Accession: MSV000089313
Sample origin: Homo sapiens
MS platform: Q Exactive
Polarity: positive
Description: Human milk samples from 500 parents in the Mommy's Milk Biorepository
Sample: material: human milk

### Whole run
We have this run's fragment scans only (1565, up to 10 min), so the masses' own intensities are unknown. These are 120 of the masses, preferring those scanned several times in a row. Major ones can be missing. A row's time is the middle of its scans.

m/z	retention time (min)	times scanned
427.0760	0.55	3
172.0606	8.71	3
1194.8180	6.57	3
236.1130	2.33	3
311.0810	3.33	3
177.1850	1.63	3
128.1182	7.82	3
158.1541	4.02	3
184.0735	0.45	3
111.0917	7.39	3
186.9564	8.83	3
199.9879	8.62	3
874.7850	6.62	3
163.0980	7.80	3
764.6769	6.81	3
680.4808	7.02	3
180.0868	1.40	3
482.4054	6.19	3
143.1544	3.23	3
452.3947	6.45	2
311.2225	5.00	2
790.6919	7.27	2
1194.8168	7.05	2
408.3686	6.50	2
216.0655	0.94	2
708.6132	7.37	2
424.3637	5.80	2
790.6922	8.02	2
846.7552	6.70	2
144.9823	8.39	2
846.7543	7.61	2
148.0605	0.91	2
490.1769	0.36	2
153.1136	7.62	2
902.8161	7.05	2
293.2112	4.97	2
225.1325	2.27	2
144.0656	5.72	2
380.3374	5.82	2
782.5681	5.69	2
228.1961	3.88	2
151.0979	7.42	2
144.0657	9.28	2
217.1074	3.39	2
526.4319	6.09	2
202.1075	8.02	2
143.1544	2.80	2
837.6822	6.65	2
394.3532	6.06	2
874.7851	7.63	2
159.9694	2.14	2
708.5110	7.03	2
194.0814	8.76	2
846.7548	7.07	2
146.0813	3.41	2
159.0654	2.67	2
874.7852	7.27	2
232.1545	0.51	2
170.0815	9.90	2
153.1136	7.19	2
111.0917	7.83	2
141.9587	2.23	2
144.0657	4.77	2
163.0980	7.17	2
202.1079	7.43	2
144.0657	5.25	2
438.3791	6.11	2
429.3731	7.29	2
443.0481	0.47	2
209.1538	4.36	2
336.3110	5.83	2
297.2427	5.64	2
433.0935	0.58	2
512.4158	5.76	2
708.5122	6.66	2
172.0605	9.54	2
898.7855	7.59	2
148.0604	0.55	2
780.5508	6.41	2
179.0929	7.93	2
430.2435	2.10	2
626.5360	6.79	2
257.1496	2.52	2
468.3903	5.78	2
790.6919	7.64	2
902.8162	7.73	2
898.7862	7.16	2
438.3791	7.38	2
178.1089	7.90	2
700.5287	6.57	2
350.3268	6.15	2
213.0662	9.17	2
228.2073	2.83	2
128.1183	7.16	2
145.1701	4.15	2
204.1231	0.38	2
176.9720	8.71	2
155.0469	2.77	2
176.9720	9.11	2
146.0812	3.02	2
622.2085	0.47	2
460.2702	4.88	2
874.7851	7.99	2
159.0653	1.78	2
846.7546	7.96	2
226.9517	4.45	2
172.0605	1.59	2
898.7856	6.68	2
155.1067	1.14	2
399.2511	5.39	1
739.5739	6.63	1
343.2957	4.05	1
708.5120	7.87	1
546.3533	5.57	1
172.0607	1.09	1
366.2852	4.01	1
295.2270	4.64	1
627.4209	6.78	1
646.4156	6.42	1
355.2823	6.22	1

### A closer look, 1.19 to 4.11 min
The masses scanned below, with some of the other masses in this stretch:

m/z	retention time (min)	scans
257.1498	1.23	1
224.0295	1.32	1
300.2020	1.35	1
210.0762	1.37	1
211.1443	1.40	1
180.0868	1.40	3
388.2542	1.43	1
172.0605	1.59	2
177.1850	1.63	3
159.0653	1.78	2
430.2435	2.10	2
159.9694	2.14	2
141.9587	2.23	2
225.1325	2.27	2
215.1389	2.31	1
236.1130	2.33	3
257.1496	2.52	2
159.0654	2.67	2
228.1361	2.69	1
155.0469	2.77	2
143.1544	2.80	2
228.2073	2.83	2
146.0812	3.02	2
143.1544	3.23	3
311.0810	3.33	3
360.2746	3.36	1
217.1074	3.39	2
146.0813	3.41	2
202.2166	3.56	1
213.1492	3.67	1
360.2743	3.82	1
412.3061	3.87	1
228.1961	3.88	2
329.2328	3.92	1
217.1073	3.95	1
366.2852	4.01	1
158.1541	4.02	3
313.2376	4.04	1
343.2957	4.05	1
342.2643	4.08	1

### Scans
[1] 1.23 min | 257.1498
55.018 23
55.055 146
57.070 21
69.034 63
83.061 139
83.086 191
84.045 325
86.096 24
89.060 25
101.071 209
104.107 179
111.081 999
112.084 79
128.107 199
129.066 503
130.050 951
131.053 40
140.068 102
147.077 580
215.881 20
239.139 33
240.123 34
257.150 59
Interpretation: Ion formula C12H21N2O4+; adduct and structure open.
Assigned peaks: 257.150 C12H21N2O4+ (precursor); 147.077 C5H11N2O3+; 130.050 C5H8NO3+; 129.066 C5H9N2O2+; 128.107 C7H14NO+; 111.081 C7H11O+; 104.107 C5H14NO+; 101.071 C4H9N2O+; 84.045 C4H6NO+; 83.086 C6H11+; 83.061 C4H7N2+; 69.034 C4H5O+; 55.055 C4H7+

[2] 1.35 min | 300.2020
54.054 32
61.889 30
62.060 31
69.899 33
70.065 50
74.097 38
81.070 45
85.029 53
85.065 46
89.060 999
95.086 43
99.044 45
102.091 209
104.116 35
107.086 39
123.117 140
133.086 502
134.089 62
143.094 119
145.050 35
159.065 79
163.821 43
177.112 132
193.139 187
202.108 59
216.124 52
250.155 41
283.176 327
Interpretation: Ion formula C12H30NO7+; adduct and structure open.
Assigned peaks: 283.176 C12H27O7+ (NH3 lost); 216.124 C10H18NO4+; 202.108 C9H16NO4+; 159.065 C7H11O4+; 133.086 C6H13O3+; 123.117 C9H15+; 99.044 C5H7O2+; 95.086 C7H11+; 89.060 C4H9O2+; 85.065 C5H9O+; 85.029 C4H5O2+; 81.070 C6H9+

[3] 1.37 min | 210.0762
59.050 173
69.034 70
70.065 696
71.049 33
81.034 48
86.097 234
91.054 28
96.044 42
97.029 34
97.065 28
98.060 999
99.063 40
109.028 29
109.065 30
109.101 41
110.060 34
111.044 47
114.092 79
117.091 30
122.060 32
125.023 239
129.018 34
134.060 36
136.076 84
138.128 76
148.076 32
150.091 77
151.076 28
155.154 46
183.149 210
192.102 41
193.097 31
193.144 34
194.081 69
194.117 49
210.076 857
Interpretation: C10H12NO4+; most likely C10H11NO4 as [M+H]+. No structure assigned.
Assigned peaks: 210.076 C10H12NO4+ (precursor); 136.076 C8H10NO+ (C2H2O3 lost); 125.023 C6H5O3+ (C4H7NO lost); 111.044 C6H7O2+ (C4H5NO2 lost); 98.060 C5H8NO+; 96.044 C5H6NO+; 81.034 C5H5O+; 70.065 C4H8N+; 69.034 C4H5O+; 59.050 C3H7O+
Candidates for C10H11NO4 [M+H]+, with the chance of each: O=C1CCCN1Cc1cc(=O)c(O)co1 (in silico) 10%; 5-[(2-oxopyrrolidin-1-yl)methyl]furan-2-carboxylic acid, O=C(O)c1ccc(CN2CCCC2=O)o1 8%; something else 82%

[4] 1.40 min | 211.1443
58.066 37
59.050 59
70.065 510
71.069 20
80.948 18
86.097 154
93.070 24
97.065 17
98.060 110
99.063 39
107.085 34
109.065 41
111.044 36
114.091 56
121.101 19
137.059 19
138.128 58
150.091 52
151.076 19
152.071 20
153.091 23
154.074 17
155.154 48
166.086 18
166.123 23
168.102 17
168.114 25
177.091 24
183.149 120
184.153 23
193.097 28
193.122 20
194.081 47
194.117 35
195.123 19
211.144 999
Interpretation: Level 3: C11H18N2O2 | [M+H]+ | Cyclo(proline-leucine) or isomer | CC(C)CC1NC(=O)C2CCCN2C1=O.
Assigned peaks: 211.144 C11H19N2O2+ (precursor); 194.117 C11H16NO2+ (NH3 lost); 183.149 C10H19N2O+ (CO lost); 155.154 C9H19N2+ (C2O2 lost); 138.128 C9H16N+ (C2H3NO2 lost); 114.091 C6H12NO+ (C5H7NO lost); 98.060 C5H8NO+; 86.097 C5H12N+; 70.065 C4H8N+

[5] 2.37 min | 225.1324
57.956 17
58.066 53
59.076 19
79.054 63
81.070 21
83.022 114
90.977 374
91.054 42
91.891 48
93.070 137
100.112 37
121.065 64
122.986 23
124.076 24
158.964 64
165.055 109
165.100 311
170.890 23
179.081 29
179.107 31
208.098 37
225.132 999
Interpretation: Small ions: 121.065 C8H9O+, 100.112 C6H14N+, 93.070 C7H9+, 91.054 C7H7+, 81.070 C6H9+, 79.054 C6H7+, 58.066 C3H8N+. No formula scored well. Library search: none.

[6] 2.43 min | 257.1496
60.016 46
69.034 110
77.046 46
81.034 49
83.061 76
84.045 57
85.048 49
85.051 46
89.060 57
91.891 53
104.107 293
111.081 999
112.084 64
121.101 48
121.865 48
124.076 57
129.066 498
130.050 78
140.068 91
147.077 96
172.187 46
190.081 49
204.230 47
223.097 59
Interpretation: C12H21N2O4+; most likely C12H20N2O4 as [M+H]+. No structure assigned.
Assigned peaks: 147.077 C5H11N2O3+; 130.050 C5H8NO3+; 129.066 C5H9N2O2+; 124.076 C7H10NO+; 121.101 C9H13+; 111.081 C7H11O+; 104.107 C5H14NO+; 89.060 C4H9O2+; 84.045 C4H6NO+; 83.061 C4H7N2+; 81.034 C5H5O+; 69.034 C4H5O+

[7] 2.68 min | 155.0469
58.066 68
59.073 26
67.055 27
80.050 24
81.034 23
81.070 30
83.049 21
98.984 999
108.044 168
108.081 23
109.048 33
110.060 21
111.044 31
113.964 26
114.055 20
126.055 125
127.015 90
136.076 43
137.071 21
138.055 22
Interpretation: Ion formula C4H12O4P+; adduct and structure open. May be an in-source fragment.
Assigned peaks: 127.015 C2H8O4P+ (C2H4 lost); 98.984 H4O4P+ (C4H8 lost)

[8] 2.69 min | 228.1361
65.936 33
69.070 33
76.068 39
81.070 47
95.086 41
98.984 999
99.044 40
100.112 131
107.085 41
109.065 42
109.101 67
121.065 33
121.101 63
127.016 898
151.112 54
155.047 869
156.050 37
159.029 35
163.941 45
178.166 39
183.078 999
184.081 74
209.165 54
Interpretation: C8H23NO4P+; most likely C8H19O4P as [M+NH4]+. No structure assigned.
Assigned peaks: 183.078 C6H16O4P+ (C2H7N lost); 155.047 C4H12O4P+ (C4H11N lost); 127.016 C2H8O4P+; 109.101 C8H13+; 109.065 C7H9O+; 107.085 C8H11+; 98.984 H4O4P+; 95.086 C7H11+; 81.070 C6H9+
Candidates for C8H19O4P [M+NH4]+, with the chance of each: butyl diethyl phosphate, CCCCOP(=O)(OCC)OCC 40%; diethyl 2-methylpropyl phosphate, CCOP(=O)(OCC)OCC(C)C 3%; something else 57%

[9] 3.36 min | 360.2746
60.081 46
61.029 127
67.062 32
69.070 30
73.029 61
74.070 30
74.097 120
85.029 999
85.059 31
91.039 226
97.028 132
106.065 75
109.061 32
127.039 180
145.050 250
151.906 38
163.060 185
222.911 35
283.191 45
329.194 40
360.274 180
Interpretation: Lipid: CAR 12:0;O (C19H37NO5, [M+H]+).
Assigned peaks: 360.274 C19H38NO5+ (precursor); 283.191 C16H27O4+; 163.060 C6H11O5+; 145.050 C6H9O4+; 127.039 C6H7O3+; 106.065 C7H8N+; 97.028 C5H5O2+; 91.039 C3H7O3+; 85.029 C4H5O2+; 74.097 C4H12N+; 73.029 C3H5O2+; 61.029 C2H5O2+; 60.081 C3H10N+

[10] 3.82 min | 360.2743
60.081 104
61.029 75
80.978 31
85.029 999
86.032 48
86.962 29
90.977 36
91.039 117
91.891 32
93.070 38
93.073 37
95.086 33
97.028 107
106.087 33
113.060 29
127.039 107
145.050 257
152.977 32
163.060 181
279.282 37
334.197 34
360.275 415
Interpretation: acylcarnitine; CAR 12:0;O; C19H37NO5; [M+H]+.
Assigned peaks: 360.275 C19H38NO5+ (precursor); 163.060 C6H11O5+; 145.050 C6H9O4+; 127.039 C6H7O3+; 97.028 C5H5O2+; 91.039 C3H7O3+; 85.029 C4H5O2+; 61.029 C2H5O2+; 60.081 C3H10N+

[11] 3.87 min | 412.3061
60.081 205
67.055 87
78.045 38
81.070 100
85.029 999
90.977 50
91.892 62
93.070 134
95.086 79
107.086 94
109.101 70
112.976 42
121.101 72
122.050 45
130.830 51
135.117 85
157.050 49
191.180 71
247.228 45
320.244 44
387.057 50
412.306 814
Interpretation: Fragments are those of a acylcarnitine. Mass fits CAR 16:2;O, C23H41NO5, as [M+H]+.
Assigned peaks: 412.306 C23H42NO5+ (precursor); 320.244 C16H34NO5+ (C7H8 lost); 247.228 C14H31O3+; 191.180 C14H23+; 157.050 C7H9O4+; 135.117 C10H15+; 121.101 C9H13+; 109.101 C8H13+; 107.086 C8H11+; 95.086 C7H11+; 93.070 C7H9+; 85.029 C4H5O2+; 81.070 C6H9+; 67.055 C5H7+; 60.081 C3H10N+

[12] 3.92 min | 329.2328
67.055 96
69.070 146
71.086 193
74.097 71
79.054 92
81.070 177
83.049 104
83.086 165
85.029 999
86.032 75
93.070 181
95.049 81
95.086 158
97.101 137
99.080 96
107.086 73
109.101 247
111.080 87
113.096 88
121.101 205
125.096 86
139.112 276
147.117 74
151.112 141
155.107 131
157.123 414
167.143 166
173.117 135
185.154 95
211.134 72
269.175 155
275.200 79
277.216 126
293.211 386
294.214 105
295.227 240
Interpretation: C18H33O5+; most likely C18H32O5 as [M+H]+. No structure assigned.
Assigned peaks: 293.211 C18H29O3+ (2 H2O lost); 275.200 C18H27O2+ (3 H2O lost); 269.175 C15H25O4+ (C3H8O lost); 211.134 C12H19O3+; 185.154 C11H21O2+; 173.117 C9H17O3+; 167.143 C11H19O+; 157.123 C9H17O2+; 155.107 C9H15O2+; 151.112 C10H15O+; 147.117 C11H15+; 139.112 C9H15O+; 125.096 C8H13O+; 121.101 C9H13+; 113.096 C7H13O+; 111.080 C7H11O+; 109.101 C8H13+; 107.086 C8H11+; 99.080 C6H11O+; 97.101 C7H13+; 95.086 C7H11+; 95.049 C6H7O+; 93.070 C7H9+; 85.029 C4H5O2+; 83.086 C6H11+; 83.049 C5H7O+; 81.070 C6H9+; 79.054 C6H7+; 71.086 C5H11+; 69.070 C5H9+; 67.055 C5H7+

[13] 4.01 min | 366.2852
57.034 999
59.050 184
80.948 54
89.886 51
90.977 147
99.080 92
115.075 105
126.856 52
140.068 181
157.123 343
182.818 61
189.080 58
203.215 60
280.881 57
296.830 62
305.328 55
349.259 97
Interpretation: C18H40NO6+; most likely C18H36O6 as [M+NH4]+. No structure assigned.
Assigned peaks: 349.259 C18H37O6+ (NH3 lost); 157.123 C9H17O2+; 115.075 C6H11O2+; 99.080 C6H11O+; 59.050 C3H7O+; 57.034 C3H5O+
Candidates for C18H36O6 [M+NH4]+, with the chance of each: C=CCOCC(C)OCC(C)OCC(C)OCC(C)OCC(C)O 24%; C=CCOC(C)COC(C)COC(C)COC(C)COC(C)CO 20%; CC1COC(C)COC(C)COC(C)COC(C)COC(C)CO1 6%; C=CCOCCCOCCCOCCCOCCCOCC(C)O 3%; something else 47%

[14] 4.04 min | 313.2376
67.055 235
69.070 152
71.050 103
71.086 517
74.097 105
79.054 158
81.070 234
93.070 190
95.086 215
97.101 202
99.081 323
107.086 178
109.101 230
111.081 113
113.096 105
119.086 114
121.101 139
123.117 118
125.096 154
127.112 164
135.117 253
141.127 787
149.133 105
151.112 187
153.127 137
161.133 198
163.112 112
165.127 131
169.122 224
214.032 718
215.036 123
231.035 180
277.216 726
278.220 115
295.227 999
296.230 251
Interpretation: Ion formula C18H33O4+; adduct and structure open.
Assigned peaks: 295.227 C18H31O3+ (H2O lost); 277.216 C18H29O2+ (2 H2O lost); 169.122 C10H17O2+; 165.127 C11H17O+; 163.112 C11H15O+; 161.133 C12H17+; 153.127 C10H17O+; 151.112 C10H15O+; 149.133 C11H17+; 141.127 C9H17O+; 135.117 C10H15+; 127.112 C8H15O+; 125.096 C8H13O+; 123.117 C9H15+; 121.101 C9H13+; 119.086 C9H11+; 113.096 C7H13O+; 111.081 C7H11O+; 109.101 C8H13+; 107.086 C8H11+; 99.081 C6H11O+; 97.101 C7H13+; 95.086 C7H11+; 93.070 C7H9+; 81.070 C6H9+; 79.054 C6H7+; 71.086 C5H11+; 71.050 C4H7O+; 69.070 C5H9+; 67.055 C5H7+

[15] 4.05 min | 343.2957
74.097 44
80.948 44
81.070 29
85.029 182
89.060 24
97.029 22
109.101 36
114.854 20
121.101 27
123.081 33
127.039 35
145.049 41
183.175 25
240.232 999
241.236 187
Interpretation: Ion formula C19H39N2O3+; adduct and structure open.
Assigned peaks: 240.232 C15H30NO+; 85.029 C4H5O2+; 74.097 C4H12N+

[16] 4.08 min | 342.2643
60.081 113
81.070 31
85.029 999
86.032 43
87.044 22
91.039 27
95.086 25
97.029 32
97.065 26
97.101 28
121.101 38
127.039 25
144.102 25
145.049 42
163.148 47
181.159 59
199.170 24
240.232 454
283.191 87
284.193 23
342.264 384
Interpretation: Lipid: CAR 12:1 (C19H35NO4, [M+H]+).
Assigned peaks: 342.264 C19H36NO4+ (precursor); 283.191 C16H27O4+ (C3H9N lost); 240.232 C15H30NO+; 181.159 C12H21O+; 163.148 C12H19+; 145.049 C6H9O4+; 85.029 C4H5O2+; 60.081 C3H10N+

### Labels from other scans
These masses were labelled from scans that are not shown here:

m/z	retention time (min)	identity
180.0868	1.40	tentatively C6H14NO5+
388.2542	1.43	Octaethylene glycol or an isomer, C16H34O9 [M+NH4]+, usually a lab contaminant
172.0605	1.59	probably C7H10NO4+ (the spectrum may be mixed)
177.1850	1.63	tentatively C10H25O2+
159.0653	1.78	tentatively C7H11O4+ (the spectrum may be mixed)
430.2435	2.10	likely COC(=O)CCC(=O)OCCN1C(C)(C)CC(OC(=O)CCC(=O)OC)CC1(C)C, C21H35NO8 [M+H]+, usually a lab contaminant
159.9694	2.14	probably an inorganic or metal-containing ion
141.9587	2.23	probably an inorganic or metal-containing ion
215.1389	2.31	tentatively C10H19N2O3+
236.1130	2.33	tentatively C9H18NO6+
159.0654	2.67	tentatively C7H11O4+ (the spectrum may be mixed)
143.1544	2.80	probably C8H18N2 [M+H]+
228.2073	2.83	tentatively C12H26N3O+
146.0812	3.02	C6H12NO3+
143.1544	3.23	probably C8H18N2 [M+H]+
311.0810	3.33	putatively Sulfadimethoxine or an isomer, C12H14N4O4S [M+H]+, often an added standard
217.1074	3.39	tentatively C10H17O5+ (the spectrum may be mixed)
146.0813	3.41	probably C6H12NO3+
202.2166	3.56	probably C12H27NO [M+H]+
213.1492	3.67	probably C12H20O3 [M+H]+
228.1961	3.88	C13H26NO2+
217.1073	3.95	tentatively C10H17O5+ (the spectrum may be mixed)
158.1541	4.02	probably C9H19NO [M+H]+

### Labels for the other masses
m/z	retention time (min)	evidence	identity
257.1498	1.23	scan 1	C12H21N2O4+
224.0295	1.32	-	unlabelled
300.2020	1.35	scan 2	C12H30NO7+
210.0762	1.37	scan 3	probably C10H11NO4 [M+H]+
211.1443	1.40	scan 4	tentatively Cyclo(proline-leucine) or an isomer, C11H18N2O2 [M+H]+
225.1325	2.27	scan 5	unlabelled
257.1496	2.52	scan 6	probably C12H20N2O4 [M+H]+
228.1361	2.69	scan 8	probably C8H19O4P [M+NH4]+
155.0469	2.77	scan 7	probably C4H12O4P+
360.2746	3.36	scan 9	CAR 12:0;O, C19H37NO5 [M+H]+
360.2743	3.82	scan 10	CAR 12:0;O, C19H37NO5 [M+H]+
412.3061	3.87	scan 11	CAR 16:2;O, C23H41NO5 [M+H]+
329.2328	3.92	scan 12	probably C18H32O5 [M+H]+
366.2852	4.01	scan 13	probably C18H36O6 [M+NH4]+
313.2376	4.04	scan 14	C18H33O4+
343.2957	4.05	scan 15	C19H39N2O3+
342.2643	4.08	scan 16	CAR 12:1, C19H35NO4 [M+H]+